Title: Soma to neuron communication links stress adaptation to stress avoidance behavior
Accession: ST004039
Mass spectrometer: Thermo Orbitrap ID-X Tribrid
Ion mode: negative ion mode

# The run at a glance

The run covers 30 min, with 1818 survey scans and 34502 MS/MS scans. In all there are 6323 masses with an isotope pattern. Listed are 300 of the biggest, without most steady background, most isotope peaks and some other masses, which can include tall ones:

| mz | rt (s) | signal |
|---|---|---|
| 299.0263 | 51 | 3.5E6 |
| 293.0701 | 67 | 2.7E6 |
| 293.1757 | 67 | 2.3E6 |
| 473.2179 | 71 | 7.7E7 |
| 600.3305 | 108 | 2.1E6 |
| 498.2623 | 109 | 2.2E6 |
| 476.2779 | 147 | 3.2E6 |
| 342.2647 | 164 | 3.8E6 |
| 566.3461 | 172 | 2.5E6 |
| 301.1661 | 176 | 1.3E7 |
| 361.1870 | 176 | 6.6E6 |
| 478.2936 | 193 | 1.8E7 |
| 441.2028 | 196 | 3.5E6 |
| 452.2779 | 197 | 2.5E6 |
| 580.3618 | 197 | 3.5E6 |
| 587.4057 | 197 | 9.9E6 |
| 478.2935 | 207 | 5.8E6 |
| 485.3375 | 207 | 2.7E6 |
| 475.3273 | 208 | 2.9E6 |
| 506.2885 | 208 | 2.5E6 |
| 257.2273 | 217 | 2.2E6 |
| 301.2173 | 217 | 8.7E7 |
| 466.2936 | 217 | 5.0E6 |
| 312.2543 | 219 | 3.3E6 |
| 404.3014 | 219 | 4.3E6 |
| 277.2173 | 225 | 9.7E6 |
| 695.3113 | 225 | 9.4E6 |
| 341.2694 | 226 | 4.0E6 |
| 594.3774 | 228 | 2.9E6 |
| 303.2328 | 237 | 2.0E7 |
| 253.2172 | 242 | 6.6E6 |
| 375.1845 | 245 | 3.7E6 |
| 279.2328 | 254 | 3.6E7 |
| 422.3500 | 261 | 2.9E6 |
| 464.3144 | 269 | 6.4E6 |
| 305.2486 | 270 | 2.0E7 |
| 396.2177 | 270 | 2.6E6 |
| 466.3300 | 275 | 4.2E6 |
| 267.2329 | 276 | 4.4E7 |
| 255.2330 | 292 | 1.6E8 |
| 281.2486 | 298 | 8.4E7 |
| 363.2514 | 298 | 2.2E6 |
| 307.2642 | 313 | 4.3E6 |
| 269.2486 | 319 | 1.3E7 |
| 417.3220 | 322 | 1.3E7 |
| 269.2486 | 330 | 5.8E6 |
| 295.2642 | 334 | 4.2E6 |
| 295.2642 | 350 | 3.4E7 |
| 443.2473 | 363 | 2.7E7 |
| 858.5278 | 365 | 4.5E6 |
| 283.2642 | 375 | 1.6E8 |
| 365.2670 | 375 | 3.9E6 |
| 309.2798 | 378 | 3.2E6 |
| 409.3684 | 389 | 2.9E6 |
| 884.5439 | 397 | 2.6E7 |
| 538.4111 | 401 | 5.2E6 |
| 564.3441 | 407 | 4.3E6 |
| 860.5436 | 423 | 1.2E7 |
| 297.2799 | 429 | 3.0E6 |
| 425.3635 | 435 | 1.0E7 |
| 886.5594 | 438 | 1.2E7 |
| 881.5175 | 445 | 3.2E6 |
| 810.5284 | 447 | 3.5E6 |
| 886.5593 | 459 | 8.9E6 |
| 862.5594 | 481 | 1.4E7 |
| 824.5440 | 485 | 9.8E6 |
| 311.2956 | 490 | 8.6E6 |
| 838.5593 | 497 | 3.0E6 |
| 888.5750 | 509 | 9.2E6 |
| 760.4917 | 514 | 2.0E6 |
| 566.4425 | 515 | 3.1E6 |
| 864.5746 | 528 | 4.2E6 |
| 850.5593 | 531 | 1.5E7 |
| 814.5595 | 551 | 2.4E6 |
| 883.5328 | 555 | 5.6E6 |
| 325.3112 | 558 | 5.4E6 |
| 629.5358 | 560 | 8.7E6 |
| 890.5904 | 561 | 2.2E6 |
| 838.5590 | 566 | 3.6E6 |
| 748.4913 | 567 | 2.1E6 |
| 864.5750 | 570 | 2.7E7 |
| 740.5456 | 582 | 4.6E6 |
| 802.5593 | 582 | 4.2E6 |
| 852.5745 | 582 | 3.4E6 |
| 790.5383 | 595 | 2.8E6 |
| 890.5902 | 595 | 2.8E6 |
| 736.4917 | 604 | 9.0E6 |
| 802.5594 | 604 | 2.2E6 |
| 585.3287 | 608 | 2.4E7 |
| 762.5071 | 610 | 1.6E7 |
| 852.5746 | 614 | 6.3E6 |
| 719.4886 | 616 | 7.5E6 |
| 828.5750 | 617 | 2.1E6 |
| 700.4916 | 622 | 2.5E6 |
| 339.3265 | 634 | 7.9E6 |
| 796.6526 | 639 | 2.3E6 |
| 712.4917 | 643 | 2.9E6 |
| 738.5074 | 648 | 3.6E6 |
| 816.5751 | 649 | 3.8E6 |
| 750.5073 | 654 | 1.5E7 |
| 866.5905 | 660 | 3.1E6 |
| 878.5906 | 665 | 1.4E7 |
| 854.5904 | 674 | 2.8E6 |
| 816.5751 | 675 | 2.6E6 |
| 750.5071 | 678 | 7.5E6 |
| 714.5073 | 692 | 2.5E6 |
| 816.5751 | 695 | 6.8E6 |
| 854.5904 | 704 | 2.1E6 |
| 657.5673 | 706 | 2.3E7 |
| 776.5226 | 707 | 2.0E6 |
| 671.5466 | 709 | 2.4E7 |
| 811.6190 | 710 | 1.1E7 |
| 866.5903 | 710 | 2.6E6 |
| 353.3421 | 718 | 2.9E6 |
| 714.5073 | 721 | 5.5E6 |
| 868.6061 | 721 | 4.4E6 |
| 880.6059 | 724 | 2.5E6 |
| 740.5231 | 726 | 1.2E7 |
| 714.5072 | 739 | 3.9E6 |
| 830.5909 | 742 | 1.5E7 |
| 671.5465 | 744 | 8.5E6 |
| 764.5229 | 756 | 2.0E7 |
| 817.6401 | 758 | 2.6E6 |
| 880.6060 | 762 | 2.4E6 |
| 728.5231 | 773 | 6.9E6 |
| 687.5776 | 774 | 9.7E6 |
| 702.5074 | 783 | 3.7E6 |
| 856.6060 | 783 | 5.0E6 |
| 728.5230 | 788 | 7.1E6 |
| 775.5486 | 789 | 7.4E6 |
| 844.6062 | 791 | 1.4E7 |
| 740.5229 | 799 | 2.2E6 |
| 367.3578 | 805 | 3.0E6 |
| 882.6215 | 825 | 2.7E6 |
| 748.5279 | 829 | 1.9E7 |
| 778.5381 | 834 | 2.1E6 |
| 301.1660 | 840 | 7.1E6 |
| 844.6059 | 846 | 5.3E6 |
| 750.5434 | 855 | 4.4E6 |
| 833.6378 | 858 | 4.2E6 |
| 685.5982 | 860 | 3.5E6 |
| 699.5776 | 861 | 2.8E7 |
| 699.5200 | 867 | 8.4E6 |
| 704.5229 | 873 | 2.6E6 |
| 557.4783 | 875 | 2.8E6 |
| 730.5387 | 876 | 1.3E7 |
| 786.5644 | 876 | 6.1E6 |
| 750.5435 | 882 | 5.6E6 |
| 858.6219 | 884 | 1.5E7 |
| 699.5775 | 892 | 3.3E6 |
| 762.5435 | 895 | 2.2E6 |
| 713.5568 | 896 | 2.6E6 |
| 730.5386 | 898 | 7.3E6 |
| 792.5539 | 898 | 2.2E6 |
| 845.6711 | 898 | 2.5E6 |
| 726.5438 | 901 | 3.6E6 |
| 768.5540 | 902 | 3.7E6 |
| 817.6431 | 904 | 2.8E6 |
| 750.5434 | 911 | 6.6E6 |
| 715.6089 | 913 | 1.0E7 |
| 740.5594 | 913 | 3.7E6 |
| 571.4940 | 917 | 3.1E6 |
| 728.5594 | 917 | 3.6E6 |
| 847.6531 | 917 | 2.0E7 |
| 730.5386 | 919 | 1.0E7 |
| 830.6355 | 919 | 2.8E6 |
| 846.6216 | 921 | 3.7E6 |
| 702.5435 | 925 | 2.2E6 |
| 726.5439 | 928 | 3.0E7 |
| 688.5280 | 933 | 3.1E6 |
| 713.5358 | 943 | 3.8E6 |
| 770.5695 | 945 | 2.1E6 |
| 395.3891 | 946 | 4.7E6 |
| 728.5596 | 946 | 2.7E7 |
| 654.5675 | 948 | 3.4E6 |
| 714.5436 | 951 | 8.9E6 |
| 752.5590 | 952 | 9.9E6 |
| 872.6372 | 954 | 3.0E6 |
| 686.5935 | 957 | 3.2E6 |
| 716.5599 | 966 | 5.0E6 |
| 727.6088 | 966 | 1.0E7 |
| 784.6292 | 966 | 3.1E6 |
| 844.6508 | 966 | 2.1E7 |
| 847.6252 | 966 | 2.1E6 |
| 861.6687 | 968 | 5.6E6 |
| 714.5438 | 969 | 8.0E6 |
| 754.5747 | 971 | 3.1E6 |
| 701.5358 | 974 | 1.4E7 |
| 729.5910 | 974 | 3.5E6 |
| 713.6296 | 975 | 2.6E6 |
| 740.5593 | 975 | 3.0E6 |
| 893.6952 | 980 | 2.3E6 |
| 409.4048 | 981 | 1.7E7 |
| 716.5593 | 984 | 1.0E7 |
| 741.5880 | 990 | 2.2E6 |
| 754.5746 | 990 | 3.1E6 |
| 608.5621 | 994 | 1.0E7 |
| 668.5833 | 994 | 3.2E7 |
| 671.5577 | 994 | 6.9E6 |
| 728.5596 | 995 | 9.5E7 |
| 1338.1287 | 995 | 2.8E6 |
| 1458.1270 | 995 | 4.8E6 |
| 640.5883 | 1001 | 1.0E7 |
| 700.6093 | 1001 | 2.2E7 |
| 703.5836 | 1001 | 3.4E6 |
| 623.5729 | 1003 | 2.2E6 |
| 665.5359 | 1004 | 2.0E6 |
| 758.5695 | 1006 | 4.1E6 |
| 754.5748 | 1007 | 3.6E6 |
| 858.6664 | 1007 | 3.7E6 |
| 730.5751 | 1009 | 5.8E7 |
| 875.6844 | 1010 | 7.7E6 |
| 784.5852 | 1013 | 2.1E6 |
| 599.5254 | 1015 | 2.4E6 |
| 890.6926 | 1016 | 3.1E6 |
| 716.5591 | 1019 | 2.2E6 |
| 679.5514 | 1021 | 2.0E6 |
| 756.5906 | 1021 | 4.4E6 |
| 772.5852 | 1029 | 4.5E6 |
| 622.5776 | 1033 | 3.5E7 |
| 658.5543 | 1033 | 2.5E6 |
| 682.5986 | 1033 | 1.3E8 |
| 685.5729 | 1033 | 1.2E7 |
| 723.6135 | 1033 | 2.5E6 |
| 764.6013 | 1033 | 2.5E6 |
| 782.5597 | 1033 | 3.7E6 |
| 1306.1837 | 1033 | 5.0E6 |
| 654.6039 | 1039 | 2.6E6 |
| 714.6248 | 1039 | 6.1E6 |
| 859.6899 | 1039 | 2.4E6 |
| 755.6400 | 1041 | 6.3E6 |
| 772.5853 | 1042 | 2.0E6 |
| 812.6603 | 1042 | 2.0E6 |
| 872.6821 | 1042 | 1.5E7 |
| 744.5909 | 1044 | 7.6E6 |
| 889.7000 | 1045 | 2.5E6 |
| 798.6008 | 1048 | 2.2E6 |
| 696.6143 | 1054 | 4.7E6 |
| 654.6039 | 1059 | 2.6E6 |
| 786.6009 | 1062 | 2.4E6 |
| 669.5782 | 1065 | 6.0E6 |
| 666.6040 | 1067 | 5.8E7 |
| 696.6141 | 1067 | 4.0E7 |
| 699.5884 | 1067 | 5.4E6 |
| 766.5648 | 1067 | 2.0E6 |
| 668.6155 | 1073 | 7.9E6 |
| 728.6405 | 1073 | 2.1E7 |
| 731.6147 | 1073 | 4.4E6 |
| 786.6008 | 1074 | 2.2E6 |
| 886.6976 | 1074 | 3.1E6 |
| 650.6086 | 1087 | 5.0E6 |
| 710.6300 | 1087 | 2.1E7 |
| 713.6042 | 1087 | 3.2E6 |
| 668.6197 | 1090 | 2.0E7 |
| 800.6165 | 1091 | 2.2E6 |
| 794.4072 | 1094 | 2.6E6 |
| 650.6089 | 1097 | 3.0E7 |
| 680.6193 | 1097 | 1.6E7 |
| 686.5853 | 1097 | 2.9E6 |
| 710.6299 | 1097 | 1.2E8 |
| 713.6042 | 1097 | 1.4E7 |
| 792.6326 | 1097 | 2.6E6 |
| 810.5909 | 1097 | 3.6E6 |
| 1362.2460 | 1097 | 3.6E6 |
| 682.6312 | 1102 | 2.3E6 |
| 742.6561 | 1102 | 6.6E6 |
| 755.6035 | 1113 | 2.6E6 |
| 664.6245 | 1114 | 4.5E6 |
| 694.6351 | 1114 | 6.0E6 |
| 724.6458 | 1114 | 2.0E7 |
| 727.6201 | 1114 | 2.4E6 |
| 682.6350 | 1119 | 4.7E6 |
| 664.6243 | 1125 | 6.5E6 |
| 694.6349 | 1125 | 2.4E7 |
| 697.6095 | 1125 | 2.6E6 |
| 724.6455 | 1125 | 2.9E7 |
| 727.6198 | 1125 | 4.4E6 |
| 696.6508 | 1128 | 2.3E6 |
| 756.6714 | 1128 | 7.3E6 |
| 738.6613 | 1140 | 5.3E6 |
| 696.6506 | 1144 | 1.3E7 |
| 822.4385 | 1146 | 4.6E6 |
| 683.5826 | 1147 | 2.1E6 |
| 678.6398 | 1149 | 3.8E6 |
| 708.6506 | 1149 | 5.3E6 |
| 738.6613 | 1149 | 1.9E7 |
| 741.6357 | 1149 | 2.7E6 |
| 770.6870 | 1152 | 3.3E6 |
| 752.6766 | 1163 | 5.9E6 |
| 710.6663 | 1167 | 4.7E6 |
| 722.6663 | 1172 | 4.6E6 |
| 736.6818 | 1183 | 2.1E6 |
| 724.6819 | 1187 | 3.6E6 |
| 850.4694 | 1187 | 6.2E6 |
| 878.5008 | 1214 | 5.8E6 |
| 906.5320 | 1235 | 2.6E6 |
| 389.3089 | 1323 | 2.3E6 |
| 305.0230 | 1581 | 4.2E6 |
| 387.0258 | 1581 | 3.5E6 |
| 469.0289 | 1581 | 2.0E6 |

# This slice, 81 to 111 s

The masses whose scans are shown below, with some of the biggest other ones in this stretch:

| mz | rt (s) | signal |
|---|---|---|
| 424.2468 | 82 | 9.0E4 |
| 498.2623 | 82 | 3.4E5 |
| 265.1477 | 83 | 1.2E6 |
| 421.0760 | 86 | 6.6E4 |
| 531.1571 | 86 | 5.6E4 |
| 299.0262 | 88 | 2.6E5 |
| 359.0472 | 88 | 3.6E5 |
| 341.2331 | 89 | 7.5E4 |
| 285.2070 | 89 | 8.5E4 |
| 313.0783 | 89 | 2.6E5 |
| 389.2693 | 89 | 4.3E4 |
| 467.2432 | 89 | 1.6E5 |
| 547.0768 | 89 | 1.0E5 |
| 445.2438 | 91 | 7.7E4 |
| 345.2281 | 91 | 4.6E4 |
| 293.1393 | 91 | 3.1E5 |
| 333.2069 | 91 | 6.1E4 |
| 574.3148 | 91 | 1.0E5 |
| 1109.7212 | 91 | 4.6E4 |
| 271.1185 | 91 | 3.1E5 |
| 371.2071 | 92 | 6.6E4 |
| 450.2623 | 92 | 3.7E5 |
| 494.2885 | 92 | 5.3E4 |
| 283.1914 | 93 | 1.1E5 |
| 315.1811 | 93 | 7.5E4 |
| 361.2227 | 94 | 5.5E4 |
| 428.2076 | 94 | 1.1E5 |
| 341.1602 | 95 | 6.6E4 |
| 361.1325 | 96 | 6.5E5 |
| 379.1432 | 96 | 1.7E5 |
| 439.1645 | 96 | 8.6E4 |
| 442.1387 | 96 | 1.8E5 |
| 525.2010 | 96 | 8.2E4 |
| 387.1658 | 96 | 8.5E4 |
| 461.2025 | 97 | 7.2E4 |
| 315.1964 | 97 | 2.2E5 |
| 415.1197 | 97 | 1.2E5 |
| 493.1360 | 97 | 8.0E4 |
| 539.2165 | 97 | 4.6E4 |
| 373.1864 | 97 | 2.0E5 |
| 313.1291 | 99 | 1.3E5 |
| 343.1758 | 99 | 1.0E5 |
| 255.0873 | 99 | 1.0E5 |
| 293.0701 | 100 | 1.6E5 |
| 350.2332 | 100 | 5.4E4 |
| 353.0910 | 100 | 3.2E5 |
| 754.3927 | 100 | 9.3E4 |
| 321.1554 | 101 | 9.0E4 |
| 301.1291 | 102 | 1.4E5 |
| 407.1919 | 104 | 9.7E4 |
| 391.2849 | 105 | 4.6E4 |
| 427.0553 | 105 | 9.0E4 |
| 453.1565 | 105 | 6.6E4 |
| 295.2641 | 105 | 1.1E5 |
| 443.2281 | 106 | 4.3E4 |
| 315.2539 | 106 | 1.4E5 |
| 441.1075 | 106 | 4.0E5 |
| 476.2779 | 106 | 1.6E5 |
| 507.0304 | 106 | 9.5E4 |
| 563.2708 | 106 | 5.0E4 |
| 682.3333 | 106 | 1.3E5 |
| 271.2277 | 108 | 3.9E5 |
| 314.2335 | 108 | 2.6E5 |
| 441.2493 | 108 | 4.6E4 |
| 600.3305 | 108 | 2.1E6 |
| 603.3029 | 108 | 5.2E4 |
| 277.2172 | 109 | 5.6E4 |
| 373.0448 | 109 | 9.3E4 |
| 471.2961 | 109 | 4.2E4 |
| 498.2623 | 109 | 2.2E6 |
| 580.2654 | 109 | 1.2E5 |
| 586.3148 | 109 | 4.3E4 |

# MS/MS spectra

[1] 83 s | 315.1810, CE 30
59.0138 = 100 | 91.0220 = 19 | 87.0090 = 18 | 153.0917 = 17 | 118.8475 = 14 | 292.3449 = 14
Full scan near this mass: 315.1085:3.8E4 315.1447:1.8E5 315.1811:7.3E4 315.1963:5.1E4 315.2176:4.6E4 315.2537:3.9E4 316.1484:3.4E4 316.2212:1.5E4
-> Ion formula C16H27O6-; adduct and structure open. A better scan would help confirm this. Confidence 0.97. The spectrum may be mixed.
Peaks:
- 59.0138 C2H3O2-
- 87.0090 C3H3O3-
- 153.0917 C9H13O2-

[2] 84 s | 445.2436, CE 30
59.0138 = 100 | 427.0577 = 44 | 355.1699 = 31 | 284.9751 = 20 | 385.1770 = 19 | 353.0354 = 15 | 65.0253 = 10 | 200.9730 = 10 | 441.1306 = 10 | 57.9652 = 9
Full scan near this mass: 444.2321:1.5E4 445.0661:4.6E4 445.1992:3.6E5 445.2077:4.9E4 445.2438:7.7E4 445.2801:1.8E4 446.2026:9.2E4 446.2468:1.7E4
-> Best ion formula, uncertain: C22H37O9-. Another ion of the same compound would help confirm this. Much of the strong signal is not assigned to this ion. The spectrum may be mixed.

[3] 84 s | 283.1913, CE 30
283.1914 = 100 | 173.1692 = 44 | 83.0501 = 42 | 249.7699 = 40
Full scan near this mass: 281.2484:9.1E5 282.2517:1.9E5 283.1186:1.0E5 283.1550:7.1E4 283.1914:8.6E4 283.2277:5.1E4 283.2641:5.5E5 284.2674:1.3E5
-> Best ion formula, uncertain: C16H27O4-. The spectrum may be mixed.

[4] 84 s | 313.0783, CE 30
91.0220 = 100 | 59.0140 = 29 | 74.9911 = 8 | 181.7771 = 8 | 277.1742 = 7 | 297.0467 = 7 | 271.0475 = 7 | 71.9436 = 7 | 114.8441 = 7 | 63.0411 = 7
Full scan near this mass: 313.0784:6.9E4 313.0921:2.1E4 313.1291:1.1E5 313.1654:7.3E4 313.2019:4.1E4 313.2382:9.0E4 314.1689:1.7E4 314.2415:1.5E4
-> Tentative formulas, best first: C11H21O6S2-, score 0.73. Top candidate: [M-H]- of C11H22O6S2. Under C11H21O6S2-: peaks explained: 297.0467 C10H17O6S2-, 91.0220 C3H7OS-, 74.9911 C2H3OS-, 59.0140 C2H3O2-. The spectrum may be mixed.

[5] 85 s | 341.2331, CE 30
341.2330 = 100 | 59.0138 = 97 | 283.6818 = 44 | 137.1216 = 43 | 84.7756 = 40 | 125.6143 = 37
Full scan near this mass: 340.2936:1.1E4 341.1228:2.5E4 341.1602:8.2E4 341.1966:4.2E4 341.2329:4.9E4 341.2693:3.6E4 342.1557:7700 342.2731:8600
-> Best ion formula, uncertain: C19H33O5-. A better scan would help confirm this. The spectrum may be mixed.

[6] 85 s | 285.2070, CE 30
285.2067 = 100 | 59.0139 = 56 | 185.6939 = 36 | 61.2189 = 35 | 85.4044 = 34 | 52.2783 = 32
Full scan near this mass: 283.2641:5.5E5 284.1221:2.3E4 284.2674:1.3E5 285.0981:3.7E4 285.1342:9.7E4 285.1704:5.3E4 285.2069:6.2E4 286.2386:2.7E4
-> Ion formula C16H29O4-; adduct and structure open. A better scan would help confirm this. The spectrum may be mixed.

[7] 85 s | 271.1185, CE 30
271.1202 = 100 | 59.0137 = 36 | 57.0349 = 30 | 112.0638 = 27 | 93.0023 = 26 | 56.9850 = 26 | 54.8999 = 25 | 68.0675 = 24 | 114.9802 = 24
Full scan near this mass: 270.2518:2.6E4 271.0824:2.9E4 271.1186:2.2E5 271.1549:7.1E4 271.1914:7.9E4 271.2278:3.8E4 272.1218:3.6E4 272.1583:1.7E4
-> Best ion formula, uncertain: C13H19O6-. A better scan would help confirm this. The spectrum may be mixed.

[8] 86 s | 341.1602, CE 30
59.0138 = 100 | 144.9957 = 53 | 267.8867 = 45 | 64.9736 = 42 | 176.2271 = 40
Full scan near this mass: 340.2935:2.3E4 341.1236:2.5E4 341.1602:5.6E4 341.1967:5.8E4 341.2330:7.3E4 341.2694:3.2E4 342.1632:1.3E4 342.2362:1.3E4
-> Best ion formula, uncertain: C17H25O7-. The spectrum may be mixed.

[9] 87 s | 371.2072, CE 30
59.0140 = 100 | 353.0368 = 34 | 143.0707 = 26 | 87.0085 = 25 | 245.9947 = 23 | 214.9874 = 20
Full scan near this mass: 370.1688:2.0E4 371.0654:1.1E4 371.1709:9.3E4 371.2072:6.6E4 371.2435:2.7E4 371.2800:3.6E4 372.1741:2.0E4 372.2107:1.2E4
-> Ion formula C19H31O7-; adduct and structure open. Confidence 0.96.
Peaks:
- 59.0140 C2H3O2-
- 87.0085 C3H3O3-
- 143.0707 C7H11O3-

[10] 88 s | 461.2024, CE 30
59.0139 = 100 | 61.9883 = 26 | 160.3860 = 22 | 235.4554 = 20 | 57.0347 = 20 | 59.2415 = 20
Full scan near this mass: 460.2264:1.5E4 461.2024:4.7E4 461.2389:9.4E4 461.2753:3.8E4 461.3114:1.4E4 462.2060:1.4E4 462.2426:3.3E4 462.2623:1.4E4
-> Best ion formula, uncertain: C21H33O11-. A better scan would help confirm this. Confidence 0.83. The spectrum may be mixed.
Peaks:
- 57.0347 C3H5O-
- 59.0139 C2H3O2-

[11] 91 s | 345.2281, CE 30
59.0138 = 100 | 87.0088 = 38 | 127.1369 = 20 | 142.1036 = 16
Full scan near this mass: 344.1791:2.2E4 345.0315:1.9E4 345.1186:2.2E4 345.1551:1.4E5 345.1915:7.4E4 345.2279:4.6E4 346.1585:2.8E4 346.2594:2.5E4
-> Ion formula C18H33O6-; adduct and structure open. Confidence 0.95.
Peaks:
- 59.0138 C2H3O2-
- 87.0088 C3H3O3-

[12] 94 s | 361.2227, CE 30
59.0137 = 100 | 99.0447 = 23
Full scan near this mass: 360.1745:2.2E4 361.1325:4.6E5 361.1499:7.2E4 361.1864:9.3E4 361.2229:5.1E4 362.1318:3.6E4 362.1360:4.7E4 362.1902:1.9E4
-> Ion formula C18H33O7-; adduct and structure open. Confidence 0.97.
Peaks:
- 59.0137 C2H3O2-
- 99.0447 C5H7O2-

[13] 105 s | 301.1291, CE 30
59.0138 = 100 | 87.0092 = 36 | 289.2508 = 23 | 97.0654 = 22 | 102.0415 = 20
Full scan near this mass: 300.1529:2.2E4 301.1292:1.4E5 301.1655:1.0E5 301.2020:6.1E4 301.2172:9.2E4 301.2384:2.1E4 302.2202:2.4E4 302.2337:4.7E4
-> Best ion formula, uncertain: C14H21O7-. Confidence 0.90. The spectrum may be mixed.
Peaks:
- 59.0138 C2H3O2-
- 87.0092 C3H3O3-
- 97.0654 C6H9O-

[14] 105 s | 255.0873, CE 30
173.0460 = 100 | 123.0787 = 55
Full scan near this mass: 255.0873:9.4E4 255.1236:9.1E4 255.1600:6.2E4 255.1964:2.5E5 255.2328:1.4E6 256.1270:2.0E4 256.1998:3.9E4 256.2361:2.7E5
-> Best ion formula, uncertain: C12H15O6-. Confidence 0.66. The spectrum may be mixed.
Peaks:
- 173.0460 C7H9O5- (C5H6O lost)

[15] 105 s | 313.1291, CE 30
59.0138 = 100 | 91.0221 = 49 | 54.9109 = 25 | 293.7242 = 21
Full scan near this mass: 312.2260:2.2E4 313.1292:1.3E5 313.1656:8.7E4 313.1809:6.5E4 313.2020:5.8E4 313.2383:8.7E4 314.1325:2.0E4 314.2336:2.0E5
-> Best ion formula, uncertain: C15H21O7-. A better scan would help confirm this. Confidence 0.71. The spectrum may be mixed.
Peaks:
- 59.0138 C2H3O2-

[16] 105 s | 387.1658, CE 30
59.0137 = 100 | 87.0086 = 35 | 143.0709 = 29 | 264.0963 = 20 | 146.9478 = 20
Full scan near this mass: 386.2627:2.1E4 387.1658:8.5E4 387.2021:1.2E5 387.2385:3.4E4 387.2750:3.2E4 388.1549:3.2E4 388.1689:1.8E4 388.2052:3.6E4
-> Best ion formula, uncertain: C18H27O9-. Confidence 0.85. The spectrum may be mixed.
Peaks:
- 59.0137 C2H3O2-
- 87.0086 C3H3O3-
- 143.0709 C7H11O3-

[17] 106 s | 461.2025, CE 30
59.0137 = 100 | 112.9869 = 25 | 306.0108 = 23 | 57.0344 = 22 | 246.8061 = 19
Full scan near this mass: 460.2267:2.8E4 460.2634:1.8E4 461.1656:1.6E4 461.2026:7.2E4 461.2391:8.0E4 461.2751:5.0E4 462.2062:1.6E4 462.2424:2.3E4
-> Best ion formula, uncertain: C21H33O11-. Confidence 0.72. The spectrum may be mixed.
Peaks:
- 57.0344 C3H5O-
- 59.0137 C2H3O2-

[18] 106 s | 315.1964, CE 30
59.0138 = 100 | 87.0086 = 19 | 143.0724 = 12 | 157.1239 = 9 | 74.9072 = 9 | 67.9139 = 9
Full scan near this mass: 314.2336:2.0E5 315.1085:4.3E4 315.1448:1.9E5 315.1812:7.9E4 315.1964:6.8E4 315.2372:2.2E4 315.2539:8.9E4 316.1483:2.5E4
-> Ion C20H27O3-, likely [M-H]- of C20H28O3; structure open. A better scan would help confirm this. Confidence 0.76. The spectrum may be mixed.
Peaks:
- 59.0138 C2H3O2-
- 87.0086 C3H3O3-
- 157.1239 C9H17O2-

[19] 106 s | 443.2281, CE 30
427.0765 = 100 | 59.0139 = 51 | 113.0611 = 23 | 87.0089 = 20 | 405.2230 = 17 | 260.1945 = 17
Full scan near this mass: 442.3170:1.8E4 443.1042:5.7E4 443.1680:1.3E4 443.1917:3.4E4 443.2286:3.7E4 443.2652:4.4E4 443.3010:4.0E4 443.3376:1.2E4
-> Ion formula C22H35O9-; adduct and structure open. Another ion of the same compound would help confirm this. Much of the strong signal is not assigned to this ion. The spectrum may be mixed.

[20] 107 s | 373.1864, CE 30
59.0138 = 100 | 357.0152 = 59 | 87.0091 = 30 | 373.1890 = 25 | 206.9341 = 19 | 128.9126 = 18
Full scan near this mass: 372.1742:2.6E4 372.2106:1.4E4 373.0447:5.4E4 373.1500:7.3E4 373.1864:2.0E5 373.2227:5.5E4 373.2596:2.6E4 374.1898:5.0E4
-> Best ion formula, uncertain: C18H29O8-. Confidence 0.89. The spectrum may be mixed.
Peaks:
- 59.0138 C2H3O2-
- 87.0091 C3H3O3-
- 373.1890 precursor

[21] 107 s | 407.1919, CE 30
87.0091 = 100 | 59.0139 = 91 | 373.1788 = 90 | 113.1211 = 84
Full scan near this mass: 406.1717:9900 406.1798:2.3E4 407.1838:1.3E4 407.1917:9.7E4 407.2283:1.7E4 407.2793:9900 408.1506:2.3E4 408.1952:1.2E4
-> Best ion formula, uncertain: C18H31O10-. Confidence 0.71.
Peaks:
- 59.0139 C2H3O2-
- 87.0091 C3H3O3-

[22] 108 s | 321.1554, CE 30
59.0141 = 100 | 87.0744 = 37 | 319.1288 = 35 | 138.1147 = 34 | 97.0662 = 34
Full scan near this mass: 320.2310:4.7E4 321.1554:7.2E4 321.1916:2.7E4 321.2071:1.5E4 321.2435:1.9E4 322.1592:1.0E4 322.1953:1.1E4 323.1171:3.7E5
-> Best ion formula, uncertain: C14H25O8-. Confidence 0.89.
Peaks:
- 59.0141 C2H3O2-
- 97.0662 C6H9O-

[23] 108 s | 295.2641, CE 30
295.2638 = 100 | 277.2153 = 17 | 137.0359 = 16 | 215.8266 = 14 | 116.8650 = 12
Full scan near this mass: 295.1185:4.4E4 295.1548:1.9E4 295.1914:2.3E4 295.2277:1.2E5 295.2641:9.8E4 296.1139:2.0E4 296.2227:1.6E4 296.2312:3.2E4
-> Best ion formula, uncertain: C19H35O2-. A better scan would help confirm this. The spectrum may be mixed.

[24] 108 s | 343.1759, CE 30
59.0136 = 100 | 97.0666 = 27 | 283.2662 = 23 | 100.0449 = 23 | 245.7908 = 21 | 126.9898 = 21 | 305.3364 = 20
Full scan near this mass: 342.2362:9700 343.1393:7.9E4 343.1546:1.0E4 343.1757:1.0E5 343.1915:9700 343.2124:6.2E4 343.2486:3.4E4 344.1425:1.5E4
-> Best ion formula, uncertain: C17H27O7-. Confidence 0.83. The spectrum may be mixed.
Peaks:
- 59.0136 C2H3O2-
- 97.0666 C6H9O-

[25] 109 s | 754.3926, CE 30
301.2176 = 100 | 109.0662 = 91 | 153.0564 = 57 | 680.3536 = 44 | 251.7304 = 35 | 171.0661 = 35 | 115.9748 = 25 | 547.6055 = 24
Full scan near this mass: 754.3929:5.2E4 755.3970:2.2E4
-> Unassigned.

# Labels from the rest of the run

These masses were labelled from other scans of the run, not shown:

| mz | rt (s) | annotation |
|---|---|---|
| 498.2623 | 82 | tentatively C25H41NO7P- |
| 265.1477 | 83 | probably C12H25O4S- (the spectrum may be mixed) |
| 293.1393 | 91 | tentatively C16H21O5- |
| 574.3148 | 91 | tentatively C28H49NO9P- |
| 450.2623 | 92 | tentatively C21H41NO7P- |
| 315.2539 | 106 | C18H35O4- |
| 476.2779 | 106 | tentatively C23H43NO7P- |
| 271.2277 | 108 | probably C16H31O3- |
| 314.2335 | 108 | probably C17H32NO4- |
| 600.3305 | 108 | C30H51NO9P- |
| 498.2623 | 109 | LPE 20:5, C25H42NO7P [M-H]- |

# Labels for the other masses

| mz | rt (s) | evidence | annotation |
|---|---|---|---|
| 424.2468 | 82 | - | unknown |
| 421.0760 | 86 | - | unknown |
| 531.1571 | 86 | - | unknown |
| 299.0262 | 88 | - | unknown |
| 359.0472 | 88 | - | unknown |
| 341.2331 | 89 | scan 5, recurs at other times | tentatively C19H33O5- (the spectrum may be mixed) (perhaps background, or a peak's tail) |
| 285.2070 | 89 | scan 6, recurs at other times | probably C16H29O4- (the spectrum may be mixed) (perhaps background, or a peak's tail) |
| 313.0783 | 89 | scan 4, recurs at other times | unknown (perhaps background, or a peak's tail) |
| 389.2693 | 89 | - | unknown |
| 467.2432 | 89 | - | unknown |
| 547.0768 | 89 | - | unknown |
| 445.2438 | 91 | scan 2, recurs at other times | tentatively C22H37O9- (the spectrum may be mixed) (perhaps background, or a peak's tail) |
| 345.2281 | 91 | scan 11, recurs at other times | C18H33O6- (perhaps background, or a peak's tail) |
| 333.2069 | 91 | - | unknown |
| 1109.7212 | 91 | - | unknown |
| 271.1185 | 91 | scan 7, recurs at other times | tentatively C13H19O6- (the spectrum may be mixed) (perhaps background, or a peak's tail) |
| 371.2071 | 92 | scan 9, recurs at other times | C19H31O7- (perhaps background, or a peak's tail) |
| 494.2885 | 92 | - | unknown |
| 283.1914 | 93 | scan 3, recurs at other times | tentatively C16H27O4- (the spectrum may be mixed) (perhaps background, or a peak's tail) |
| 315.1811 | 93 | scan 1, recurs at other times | probably C16H27O6- (the spectrum may be mixed) (perhaps background, or a peak's tail) |
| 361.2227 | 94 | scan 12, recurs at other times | C18H33O7- (perhaps background, or a peak's tail) |
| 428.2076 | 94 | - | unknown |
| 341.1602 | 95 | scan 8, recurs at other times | tentatively C17H25O7- (the spectrum may be mixed) (perhaps background, or a peak's tail) |
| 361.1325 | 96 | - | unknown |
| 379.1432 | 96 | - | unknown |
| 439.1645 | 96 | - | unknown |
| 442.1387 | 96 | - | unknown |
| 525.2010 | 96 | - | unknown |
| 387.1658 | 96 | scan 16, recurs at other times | tentatively C18H27O9- (the spectrum may be mixed) (perhaps background, or a peak's tail) |
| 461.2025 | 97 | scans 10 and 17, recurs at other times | tentatively C21H33O11- (the spectrum may be mixed) (perhaps background, or a peak's tail) |
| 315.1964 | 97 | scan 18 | probably C20H28O3 [M-H]- (the spectrum may be mixed) |
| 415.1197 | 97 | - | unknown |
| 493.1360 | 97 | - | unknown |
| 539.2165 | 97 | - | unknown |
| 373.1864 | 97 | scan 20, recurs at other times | tentatively C18H29O8- (the spectrum may be mixed) (perhaps background, or a peak's tail) |
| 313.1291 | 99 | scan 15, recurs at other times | tentatively C15H21O7- (the spectrum may be mixed) (perhaps background, or a peak's tail) |
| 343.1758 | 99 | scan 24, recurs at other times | tentatively C17H27O7- (the spectrum may be mixed) (perhaps background, or a peak's tail) |
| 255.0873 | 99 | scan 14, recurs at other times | tentatively C12H15O6- (the spectrum may be mixed) (perhaps background, or a peak's tail) |
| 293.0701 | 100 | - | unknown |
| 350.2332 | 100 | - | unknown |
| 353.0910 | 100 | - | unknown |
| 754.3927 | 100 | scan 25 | unknown |
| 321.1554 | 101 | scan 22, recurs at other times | tentatively C14H25O8- (perhaps background, or a peak's tail) |
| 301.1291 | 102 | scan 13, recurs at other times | tentatively C14H21O7- (the spectrum may be mixed) (perhaps background, or a peak's tail) |
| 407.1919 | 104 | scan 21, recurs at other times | tentatively C18H31O10- (perhaps background, or a peak's tail) |
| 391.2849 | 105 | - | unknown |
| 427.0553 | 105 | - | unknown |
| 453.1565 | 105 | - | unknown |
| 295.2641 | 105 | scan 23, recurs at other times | tentatively C19H35O2- (the spectrum may be mixed) (perhaps background, or a peak's tail) |
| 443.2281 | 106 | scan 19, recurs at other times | probably C22H35O9- (the spectrum may be mixed) (perhaps background, or a peak's tail) |
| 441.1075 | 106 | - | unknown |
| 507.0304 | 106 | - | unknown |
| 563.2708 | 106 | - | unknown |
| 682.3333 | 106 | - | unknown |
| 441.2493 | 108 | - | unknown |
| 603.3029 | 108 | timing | probably [M+NO3]- of the molecule that gives 600.3305 (C28H48NO7P) |
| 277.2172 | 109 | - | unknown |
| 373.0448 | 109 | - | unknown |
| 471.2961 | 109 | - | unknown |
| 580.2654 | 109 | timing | probably [M-H+CH3COONa]- of the molecule that gives 498.2623 (LPE 20:5) |
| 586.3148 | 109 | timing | probably [M+HCOO]- of the molecule that gives 600.3305 (C28H48NO7P) |

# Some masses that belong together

- At 108 s, 3 masses probably come from one molecule, C28H48NO7P: 600.3305 [M+CH3COO]-, 586.3148 [M+HCOO]- and 603.3029 [M+NO3]-.
- At 109 s, 2 masses probably come from one molecule, LPE 20:5 (C25H42NO7P): 498.2623 [M-H]- and 580.2654 [M-H+CH3COONa]-.